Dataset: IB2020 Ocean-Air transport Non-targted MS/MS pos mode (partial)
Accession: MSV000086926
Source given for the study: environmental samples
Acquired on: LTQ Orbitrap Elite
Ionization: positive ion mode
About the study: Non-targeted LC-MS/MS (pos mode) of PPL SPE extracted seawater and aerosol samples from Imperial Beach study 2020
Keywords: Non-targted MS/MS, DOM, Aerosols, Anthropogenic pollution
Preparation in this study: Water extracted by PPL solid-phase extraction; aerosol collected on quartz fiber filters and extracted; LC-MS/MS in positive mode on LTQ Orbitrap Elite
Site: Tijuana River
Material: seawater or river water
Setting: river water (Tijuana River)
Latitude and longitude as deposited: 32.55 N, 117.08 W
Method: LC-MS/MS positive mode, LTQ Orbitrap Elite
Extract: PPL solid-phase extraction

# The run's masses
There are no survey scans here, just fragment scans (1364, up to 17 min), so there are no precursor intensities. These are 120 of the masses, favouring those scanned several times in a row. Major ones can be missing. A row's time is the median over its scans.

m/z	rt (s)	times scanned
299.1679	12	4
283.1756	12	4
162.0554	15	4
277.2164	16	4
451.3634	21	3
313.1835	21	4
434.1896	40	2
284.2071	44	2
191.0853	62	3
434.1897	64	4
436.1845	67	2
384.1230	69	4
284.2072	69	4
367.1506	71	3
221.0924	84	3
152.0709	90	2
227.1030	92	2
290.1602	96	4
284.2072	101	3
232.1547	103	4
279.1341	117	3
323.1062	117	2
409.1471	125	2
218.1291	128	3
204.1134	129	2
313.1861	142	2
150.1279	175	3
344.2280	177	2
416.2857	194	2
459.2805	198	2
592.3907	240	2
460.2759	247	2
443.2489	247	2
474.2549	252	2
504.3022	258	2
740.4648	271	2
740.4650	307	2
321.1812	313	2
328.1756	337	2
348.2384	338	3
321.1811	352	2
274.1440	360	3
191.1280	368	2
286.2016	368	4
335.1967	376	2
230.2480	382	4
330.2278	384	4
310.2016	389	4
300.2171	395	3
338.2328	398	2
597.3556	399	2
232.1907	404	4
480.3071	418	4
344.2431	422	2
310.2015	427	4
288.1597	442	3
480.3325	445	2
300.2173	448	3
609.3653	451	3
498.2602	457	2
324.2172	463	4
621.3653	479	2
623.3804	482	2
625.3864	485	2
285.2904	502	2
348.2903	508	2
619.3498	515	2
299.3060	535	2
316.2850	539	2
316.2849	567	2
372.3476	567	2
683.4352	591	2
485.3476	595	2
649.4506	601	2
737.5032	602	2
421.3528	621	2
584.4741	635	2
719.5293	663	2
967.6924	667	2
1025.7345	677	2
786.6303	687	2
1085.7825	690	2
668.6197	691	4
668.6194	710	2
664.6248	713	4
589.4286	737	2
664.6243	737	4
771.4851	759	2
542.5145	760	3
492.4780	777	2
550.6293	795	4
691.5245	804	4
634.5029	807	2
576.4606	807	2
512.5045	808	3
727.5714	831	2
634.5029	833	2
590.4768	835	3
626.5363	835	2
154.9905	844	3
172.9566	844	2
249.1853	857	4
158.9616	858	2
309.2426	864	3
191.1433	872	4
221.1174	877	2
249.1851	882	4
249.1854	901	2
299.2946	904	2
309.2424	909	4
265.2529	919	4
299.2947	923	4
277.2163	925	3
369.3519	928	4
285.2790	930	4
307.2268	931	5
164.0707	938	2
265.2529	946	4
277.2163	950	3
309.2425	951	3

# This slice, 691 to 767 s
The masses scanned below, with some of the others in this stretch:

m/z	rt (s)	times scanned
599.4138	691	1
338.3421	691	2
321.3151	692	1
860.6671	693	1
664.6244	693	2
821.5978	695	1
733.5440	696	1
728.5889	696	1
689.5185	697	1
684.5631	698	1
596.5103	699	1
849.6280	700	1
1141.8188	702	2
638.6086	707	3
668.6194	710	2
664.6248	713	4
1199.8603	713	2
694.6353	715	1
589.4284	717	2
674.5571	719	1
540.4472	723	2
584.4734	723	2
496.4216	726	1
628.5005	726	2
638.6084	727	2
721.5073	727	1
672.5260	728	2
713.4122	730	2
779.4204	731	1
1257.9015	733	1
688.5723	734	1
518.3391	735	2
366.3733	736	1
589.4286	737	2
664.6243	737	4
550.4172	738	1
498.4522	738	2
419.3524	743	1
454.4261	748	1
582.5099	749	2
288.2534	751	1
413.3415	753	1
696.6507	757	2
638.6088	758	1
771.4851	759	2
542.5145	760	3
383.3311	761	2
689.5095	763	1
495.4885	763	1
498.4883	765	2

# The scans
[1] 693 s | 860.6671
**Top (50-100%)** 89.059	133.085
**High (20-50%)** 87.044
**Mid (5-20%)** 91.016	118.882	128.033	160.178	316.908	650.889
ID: Fragments: 133.085 C6H13O3+, 89.059 C4H9O2+. C44H94NO14+; most likely C44H90O14 as [M+NH4]+. No structure assigned.
Candidates for C44H90O14 [M+NH4]+, with the chance of each: 0.46 CCCCCCCCCCCCCCCCCCOCCOCCOCCOCCOCCOCCOCCOCCOCCOCCOCCOCCOCCO; 0.54 other

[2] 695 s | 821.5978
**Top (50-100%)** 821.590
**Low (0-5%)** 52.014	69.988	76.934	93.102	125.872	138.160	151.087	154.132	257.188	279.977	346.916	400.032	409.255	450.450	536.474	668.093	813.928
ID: Ion formula C42H86NaO13+; adduct and structure open. This ion alone may not settle the call.

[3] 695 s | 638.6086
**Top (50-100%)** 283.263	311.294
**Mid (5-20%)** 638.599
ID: Fragment formulas: 311.294 C20H39O2+, 283.263 C18H35O2+. Ion formula C40H80NO4+; adduct and structure open.

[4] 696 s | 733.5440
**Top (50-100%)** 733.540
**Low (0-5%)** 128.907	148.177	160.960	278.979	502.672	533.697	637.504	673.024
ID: Best ion formula, uncertain: C38H78NaO11+. This ion alone may not settle the call.

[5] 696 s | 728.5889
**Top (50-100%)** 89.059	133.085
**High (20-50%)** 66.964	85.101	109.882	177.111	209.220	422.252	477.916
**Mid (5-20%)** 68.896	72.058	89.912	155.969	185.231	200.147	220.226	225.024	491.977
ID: C38H82NO11+; most likely C38H78O11 as [M+NH4]+. No structure assigned.

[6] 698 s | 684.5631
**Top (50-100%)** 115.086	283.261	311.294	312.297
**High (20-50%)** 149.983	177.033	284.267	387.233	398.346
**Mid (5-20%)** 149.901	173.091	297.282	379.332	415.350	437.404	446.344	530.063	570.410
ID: Ion formula C36H78NO10+; adduct and structure open. This scan alone may not settle the call.

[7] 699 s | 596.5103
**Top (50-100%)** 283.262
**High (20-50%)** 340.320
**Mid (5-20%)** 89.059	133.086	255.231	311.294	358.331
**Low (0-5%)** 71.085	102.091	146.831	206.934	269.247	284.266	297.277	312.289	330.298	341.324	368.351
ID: Fragment formulas: 283.262 C18H35O2+, 255.231 C16H31O2+. Best ion formula, uncertain: C32H70NO8+.
Candidates for C32H66O8 [M+NH4]+, with the chance of each: 0.48 CCCCCCCCCCCCCCCCCCOCCOCCOCCOCCOCCOCCOCCO; 0.52 other

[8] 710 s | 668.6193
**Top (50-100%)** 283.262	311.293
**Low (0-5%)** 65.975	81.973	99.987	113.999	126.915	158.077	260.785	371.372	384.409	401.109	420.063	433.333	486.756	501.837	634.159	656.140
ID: Assigned product ions: 311.293 C20H39O2+, 283.262 C18H35O2+. Best ion formula, uncertain: C41H82NO5+.

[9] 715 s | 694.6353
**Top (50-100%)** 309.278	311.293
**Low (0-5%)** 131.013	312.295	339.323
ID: Assigned ions: 311.293 C20H39O2+, 309.278 C20H37O2+. Best ion formula, uncertain: C43H84NO5+.

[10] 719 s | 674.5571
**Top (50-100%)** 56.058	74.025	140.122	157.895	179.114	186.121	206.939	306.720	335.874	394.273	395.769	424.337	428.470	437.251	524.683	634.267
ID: Ion formula C38H76NO8+; adduct and structure open. This scan alone may not settle the call.

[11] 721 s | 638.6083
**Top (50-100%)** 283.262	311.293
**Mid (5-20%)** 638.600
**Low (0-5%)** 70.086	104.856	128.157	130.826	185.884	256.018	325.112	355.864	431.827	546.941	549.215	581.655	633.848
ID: Fragment formulas: 311.293 C20H39O2+, 283.262 C18H35O2+. Best ion formula, uncertain: C40H80NO4+.

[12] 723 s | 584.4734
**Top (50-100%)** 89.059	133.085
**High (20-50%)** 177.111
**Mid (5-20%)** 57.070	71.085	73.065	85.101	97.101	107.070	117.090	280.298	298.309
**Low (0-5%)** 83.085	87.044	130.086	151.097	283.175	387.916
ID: Fragments: 177.111 C8H17O4+, 133.085 C6H13O3+, 89.059 C4H9O2+. Tentatively CCCCCCCCCCCCCCOCCOCCOCCOCCOCCOCCOCCOCCO or a related isomer (C30H62O9, [M+NH4]+).
Candidates for C30H62O9 [M+NH4]+, with the chance of each: 0.35 CCCCCCCCCCCCCCOCCOCCOCCOCCOCCOCCOCCOCCO; 0.65 other

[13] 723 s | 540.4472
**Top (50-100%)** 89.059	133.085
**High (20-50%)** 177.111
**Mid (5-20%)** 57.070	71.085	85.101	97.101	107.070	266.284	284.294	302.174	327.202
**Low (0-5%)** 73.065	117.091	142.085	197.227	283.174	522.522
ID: Fragment formulas: 284.294 C18H38NO+, 266.284 C18H36N+, 107.070 C4H11O3+, 85.101 C6H13+, 71.085 C5H11+, 57.070 C4H9+. Tentatively CCCCCCCCCCCCCCOCCOCCOCCOCCOCCOCCOCCO or a related isomer (C28H58O8, [M+NH4]+). Class: Organooxygen compounds.
Candidates for C28H58O8 [M+NH4]+, with the chance of each: 0.32 CCCCCCCCCCCCCCOCCOCCOCCOCCOCCOCCOCCO; 0.68 other

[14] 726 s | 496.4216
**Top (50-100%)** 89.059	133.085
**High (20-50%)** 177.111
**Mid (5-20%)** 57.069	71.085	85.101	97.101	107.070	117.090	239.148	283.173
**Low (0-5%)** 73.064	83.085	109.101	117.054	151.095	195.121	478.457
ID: Assigned product ions: 283.173 C12H27O7+, 239.148 C10H23O6+, 107.070 C4H11O3+, 85.101 C6H13+, 71.085 C5H11+, 57.069 C4H9+. Tentatively 3,6,9,12,15,18-Hexaoxadotriacontan-1-ol, CCCCCCCCCCCCCCOCCOCCOCCOCCOCCOCCO or a related isomer (C26H54O7, [M+NH4]+). Class: Organooxygen compounds.
Candidates for C26H54O7 [M+NH4]+, with the chance of each: 0.37 3,6,9,12,15,18-Hexaoxadotriacontan-1-ol, CCCCCCCCCCCCCCOCCOCCOCCOCCOCCOCCO; 0.63 other

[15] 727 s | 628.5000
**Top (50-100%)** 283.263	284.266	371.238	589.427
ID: Ion formula C32H70NO10+; adduct and structure open. This scan alone may not settle the call.

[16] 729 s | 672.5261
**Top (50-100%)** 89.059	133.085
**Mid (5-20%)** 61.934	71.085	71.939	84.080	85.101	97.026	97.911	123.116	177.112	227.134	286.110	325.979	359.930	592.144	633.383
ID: Peaks explained: 133.085 C6H13O3+, 89.059 C4H9O2+, 85.101 C6H13+. Tentatively CCCCCCCCCCCCCCOCCOCCOCCOCCOCCOCCOCCOCCOCCOCCO or a related isomer (C34H70O11, [M+NH4]+).
Candidates for C34H70O11 [M+NH4]+, with the chance of each: 0.16 CCCCCCCCCCCCCCOCCOCCOCCOCCOCCOCCOCCOCCOCCOCCO; 0.84 other

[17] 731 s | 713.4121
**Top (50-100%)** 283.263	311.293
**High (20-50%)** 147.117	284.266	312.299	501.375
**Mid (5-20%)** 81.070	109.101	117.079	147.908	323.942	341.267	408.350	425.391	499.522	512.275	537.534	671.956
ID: By mass alone: 147.117 C11H15+, 109.101 C8H13+, 81.070 C6H9+. Formula: undetermined. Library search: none.

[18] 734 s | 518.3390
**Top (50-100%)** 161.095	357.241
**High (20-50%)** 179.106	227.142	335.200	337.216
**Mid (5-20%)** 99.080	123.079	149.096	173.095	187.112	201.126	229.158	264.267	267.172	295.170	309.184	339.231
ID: By mass alone: 149.096 C10H13O+, 99.080 C6H11O+. Formula: undetermined. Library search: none.

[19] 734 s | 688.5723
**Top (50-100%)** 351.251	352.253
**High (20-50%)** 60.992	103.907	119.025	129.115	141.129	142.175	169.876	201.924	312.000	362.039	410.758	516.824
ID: Best ion formula, uncertain: C39H78NO8+. This scan alone may not settle the call.

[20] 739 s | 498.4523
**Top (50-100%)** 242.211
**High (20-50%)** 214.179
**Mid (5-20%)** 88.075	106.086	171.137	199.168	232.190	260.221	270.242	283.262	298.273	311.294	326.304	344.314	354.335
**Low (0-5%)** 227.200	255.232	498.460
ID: Assigned ions: 242.211 C14H28NO2+, 214.179 C12H24NO2+. Ion formula C30H60NO4+; adduct and structure open.

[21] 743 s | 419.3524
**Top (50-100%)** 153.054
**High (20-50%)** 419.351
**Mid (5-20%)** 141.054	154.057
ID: Fragments: 153.054 C8H9O3+, 141.054 C7H9O3+. C27H47O3+; most likely C27H46O3 as [M+H]+. No structure assigned.
Candidates for C27H46O3 [M+H]+, with the chance of each: 0.08 CCCCCCCCCCCCCCCCCCCCC1=CC(=O)C=C(OC)C1=O (in silico); 0.04 COc1c(O)cc(O)cc1CCC(C)CCCC(C)CCCC(C)CCC=C(C)C; 0.88 other

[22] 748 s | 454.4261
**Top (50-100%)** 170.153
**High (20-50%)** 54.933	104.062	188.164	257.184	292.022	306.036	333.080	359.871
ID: Assigned product ions: 188.164 C10H22NO2+, 170.153 C10H20NO+. Best ion formula, uncertain: C28H56NO3+.

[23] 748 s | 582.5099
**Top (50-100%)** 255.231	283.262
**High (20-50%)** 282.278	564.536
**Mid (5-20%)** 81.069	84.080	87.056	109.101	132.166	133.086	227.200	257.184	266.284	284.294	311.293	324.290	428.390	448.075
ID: Assigned ions: 311.293 C20H39O2+, 284.294 C18H38NO+, 283.262 C18H35O2+, 282.278 C18H36NO+, 255.231 C16H31O2+, 227.200 C14H27O2+. Best ion formula, uncertain: C35H68NO5+.

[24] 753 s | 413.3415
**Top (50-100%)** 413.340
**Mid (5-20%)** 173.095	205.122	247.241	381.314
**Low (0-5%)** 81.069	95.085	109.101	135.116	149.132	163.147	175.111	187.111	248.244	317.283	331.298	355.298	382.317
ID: Assigned ions: 381.314 C27H41O+, 247.241 C18H31+, 205.122 C13H17O2+, 173.095 C12H13O+. Ion formula C28H45O2+; adduct and structure open. Class: Steroids and steroid derivatives.
Candidates for C28H44O2 [M+H]+, with the chance of each: 0.10 COC1=CC2=CC(=O)CCC2(C)C2CCC3(C)C(C(C)CCCC(C)C)CCC3C12; 0.05 COC1=CC2C(CCC3(C)C(C(C)CCCC(C)C)CCC23)C2(C)CCC(=O)C=C12; 0.85 other

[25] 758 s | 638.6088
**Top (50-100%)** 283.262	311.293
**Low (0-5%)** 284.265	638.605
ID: Assigned product ions: 311.293 C20H39O2+, 283.262 C18H35O2+. Best ion formula, uncertain: C40H80NO4+.

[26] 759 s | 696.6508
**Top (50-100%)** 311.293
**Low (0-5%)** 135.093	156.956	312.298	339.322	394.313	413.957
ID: Ion formula C43H86NO5+; adduct and structure open.
Candidates for C43H86NO5 [M]+, with the chance of each: 0.27 2-hydroxyethyl-methyl-bis(2-octadecanoyloxyethyl)azanium, CCCCCCCCCCCCCCCCCC(=O)OCC[N+](C)(CCO)CCOC(=O)CCCCCCCCCCCCCCCCC; 0.73 other

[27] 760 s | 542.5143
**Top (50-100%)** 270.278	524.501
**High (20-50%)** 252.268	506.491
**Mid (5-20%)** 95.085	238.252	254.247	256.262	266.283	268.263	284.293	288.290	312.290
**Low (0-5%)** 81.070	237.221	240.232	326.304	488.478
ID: Fragments: 524.501 C33H66NO3+, 506.491 C33H64NO2+, 270.278 C17H36NO+. C33H68NO4+; most likely C33H67NO4 as [M+H]+. No structure assigned. Class: Sphingolipids.

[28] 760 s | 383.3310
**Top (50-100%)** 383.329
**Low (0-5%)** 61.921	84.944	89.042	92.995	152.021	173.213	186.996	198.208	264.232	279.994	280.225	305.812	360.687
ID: Best ion formula, uncertain: C27H43O+. This scan alone may not settle the call.

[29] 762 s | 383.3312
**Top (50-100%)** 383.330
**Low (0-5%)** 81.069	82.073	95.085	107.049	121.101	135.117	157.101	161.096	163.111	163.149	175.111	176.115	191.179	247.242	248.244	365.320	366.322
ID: Fragments: 175.111 C12H15O+, 161.096 C11H13O+, 157.101 C12H13+, 135.117 C10H15+, 95.085 C7H11+, 81.069 C6H9+. C27H43O+; most likely C27H42O as [M+H]+. No structure assigned. Class: Steroids and steroid derivatives.
Candidates for C27H42O [M+H]+, with the chance of each: 0.16 3,5-cholestadien-7-one, CC(C)CCCC(C)C1CCC2C3C(=O)C=C4C=CCCC4(C)C3CCC12C; 0.13 CC(C)CCCC(C)C1CCC2C3=CCC4=CC(=O)CCC4(C)C3CCC21C; 0.05 CC(C)=CCCC(C)C(C)C1(C)CCC2C(C=CC3=CC(=O)CCC32C)C1C; 0.04 Cholest-4,6-Dien-3-One, CC(C)CCCC(C)C1CCC2C3C=CC4=CC(=O)CCC4(C)C3CCC12C; 0.62 other

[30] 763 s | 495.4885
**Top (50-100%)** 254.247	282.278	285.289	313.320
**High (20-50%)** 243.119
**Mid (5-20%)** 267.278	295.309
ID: Assigned product ions: 313.320 C19H41N2O+, 295.309 C19H39N2+, 285.289 C17H37N2O+, 282.278 C18H36NO+, 267.278 C17H35N2+, 254.247 C16H32NO+. C31H63N2O2+; most likely C31H62N2O2 as [M+H]+. No structure assigned.
Candidates for C31H62N2O2 [M+H]+, with the chance of each: 0.16 CCCCCCCCCCCCCC(=O)N(C)CCCN(C)C(=O)CCCCCCCCCCC (in silico); 0.84 other

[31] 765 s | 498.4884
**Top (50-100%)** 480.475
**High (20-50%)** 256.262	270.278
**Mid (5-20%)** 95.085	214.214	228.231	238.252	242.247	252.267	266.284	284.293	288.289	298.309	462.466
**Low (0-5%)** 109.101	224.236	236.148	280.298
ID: C31H64NO3+; most likely C31H63NO3 as [M+H]+. No structure assigned.

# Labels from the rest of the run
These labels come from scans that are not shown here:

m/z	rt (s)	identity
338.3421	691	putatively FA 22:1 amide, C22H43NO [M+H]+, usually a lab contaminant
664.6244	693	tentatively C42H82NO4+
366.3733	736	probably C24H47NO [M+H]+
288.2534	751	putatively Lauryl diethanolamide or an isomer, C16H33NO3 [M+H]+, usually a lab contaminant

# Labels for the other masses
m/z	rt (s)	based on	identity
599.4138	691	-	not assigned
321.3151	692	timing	probably [M+H-NH3]+ of the molecule that gives 338.3421 (putatively FA 22:1 amide), usually a lab contaminant
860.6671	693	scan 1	probably C44H90O14 [M+NH4]+
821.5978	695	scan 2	probably C42H86NaO13+
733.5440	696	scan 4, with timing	probably [M+Na]+ of the molecule that gives 728.5889 (C38H78O11)
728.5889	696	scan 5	probably C38H78O11 [M+NH4]+
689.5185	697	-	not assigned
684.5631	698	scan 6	probably C36H78NO10+
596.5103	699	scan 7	tentatively C32H70NO8+
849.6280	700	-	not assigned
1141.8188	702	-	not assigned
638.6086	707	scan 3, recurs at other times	C40H80NO4+ (perhaps background, or a peak's tail)
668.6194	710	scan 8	tentatively C41H82NO5+
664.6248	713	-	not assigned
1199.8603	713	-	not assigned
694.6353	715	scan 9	tentatively C43H84NO5+
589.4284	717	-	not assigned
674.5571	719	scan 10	probably C38H76NO8+
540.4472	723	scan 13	tentatively CCCCCCCCCCCCCCOCCOCCOCCOCCOCCOCCOCCO or an isomer, C28H58O8 [M+NH4]+, usually a lab contaminant
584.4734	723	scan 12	tentatively CCCCCCCCCCCCCCOCCOCCOCCOCCOCCOCCOCCOCCO or an isomer, C30H62O9 [M+NH4]+, usually a lab contaminant
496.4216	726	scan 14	tentatively 3,6,9,12,15,18-Hexaoxadotriacontan-1-ol or an isomer, C26H54O7 [M+NH4]+, usually a lab contaminant
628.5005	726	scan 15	probably C32H70NO10+, in a PEG-type series, so probably a contaminant
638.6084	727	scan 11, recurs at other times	tentatively C40H80NO4+ (perhaps background, or a peak's tail)
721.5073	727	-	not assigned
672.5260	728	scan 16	tentatively CCCCCCCCCCCCCCOCCOCCOCCOCCOCCOCCOCCOCCOCCOCCO or an isomer, C34H70O11 [M+NH4]+, usually a lab contaminant
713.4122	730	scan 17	not assigned
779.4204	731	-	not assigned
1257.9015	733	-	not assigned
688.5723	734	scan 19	tentatively C39H78NO8+
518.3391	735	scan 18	not assigned
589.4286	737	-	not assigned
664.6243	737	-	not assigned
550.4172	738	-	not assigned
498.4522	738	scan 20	C30H60NO4+
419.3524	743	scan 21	probably C27H46O3 [M+H]+
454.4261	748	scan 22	tentatively C28H56NO3+
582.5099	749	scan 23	tentatively C35H68NO5+
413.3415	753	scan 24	C28H45O2+
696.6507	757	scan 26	C43H86NO5+
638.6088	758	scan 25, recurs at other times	tentatively C40H80NO4+ (perhaps background, or a peak's tail)
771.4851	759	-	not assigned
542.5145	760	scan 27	probably C33H67NO4 [M+H]+
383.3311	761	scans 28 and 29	probably C27H42O [M+H]+
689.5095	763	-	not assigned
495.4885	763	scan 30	probably C31H62N2O2 [M+H]+
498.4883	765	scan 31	probably C31H63NO3 [M+H]+

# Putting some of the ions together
- At 691 s, 2 masses probably come from one molecule, putatively FA 22:1 amide (C22H43NO), usually a lab contaminant: 338.3421 [M+H]+ and 321.3151 [M+H-NH3]+.
- At 696 s, 2 masses probably come from one molecule, C38H78O11: 728.5889 [M+NH4]+ and 733.5440 [M+Na]+.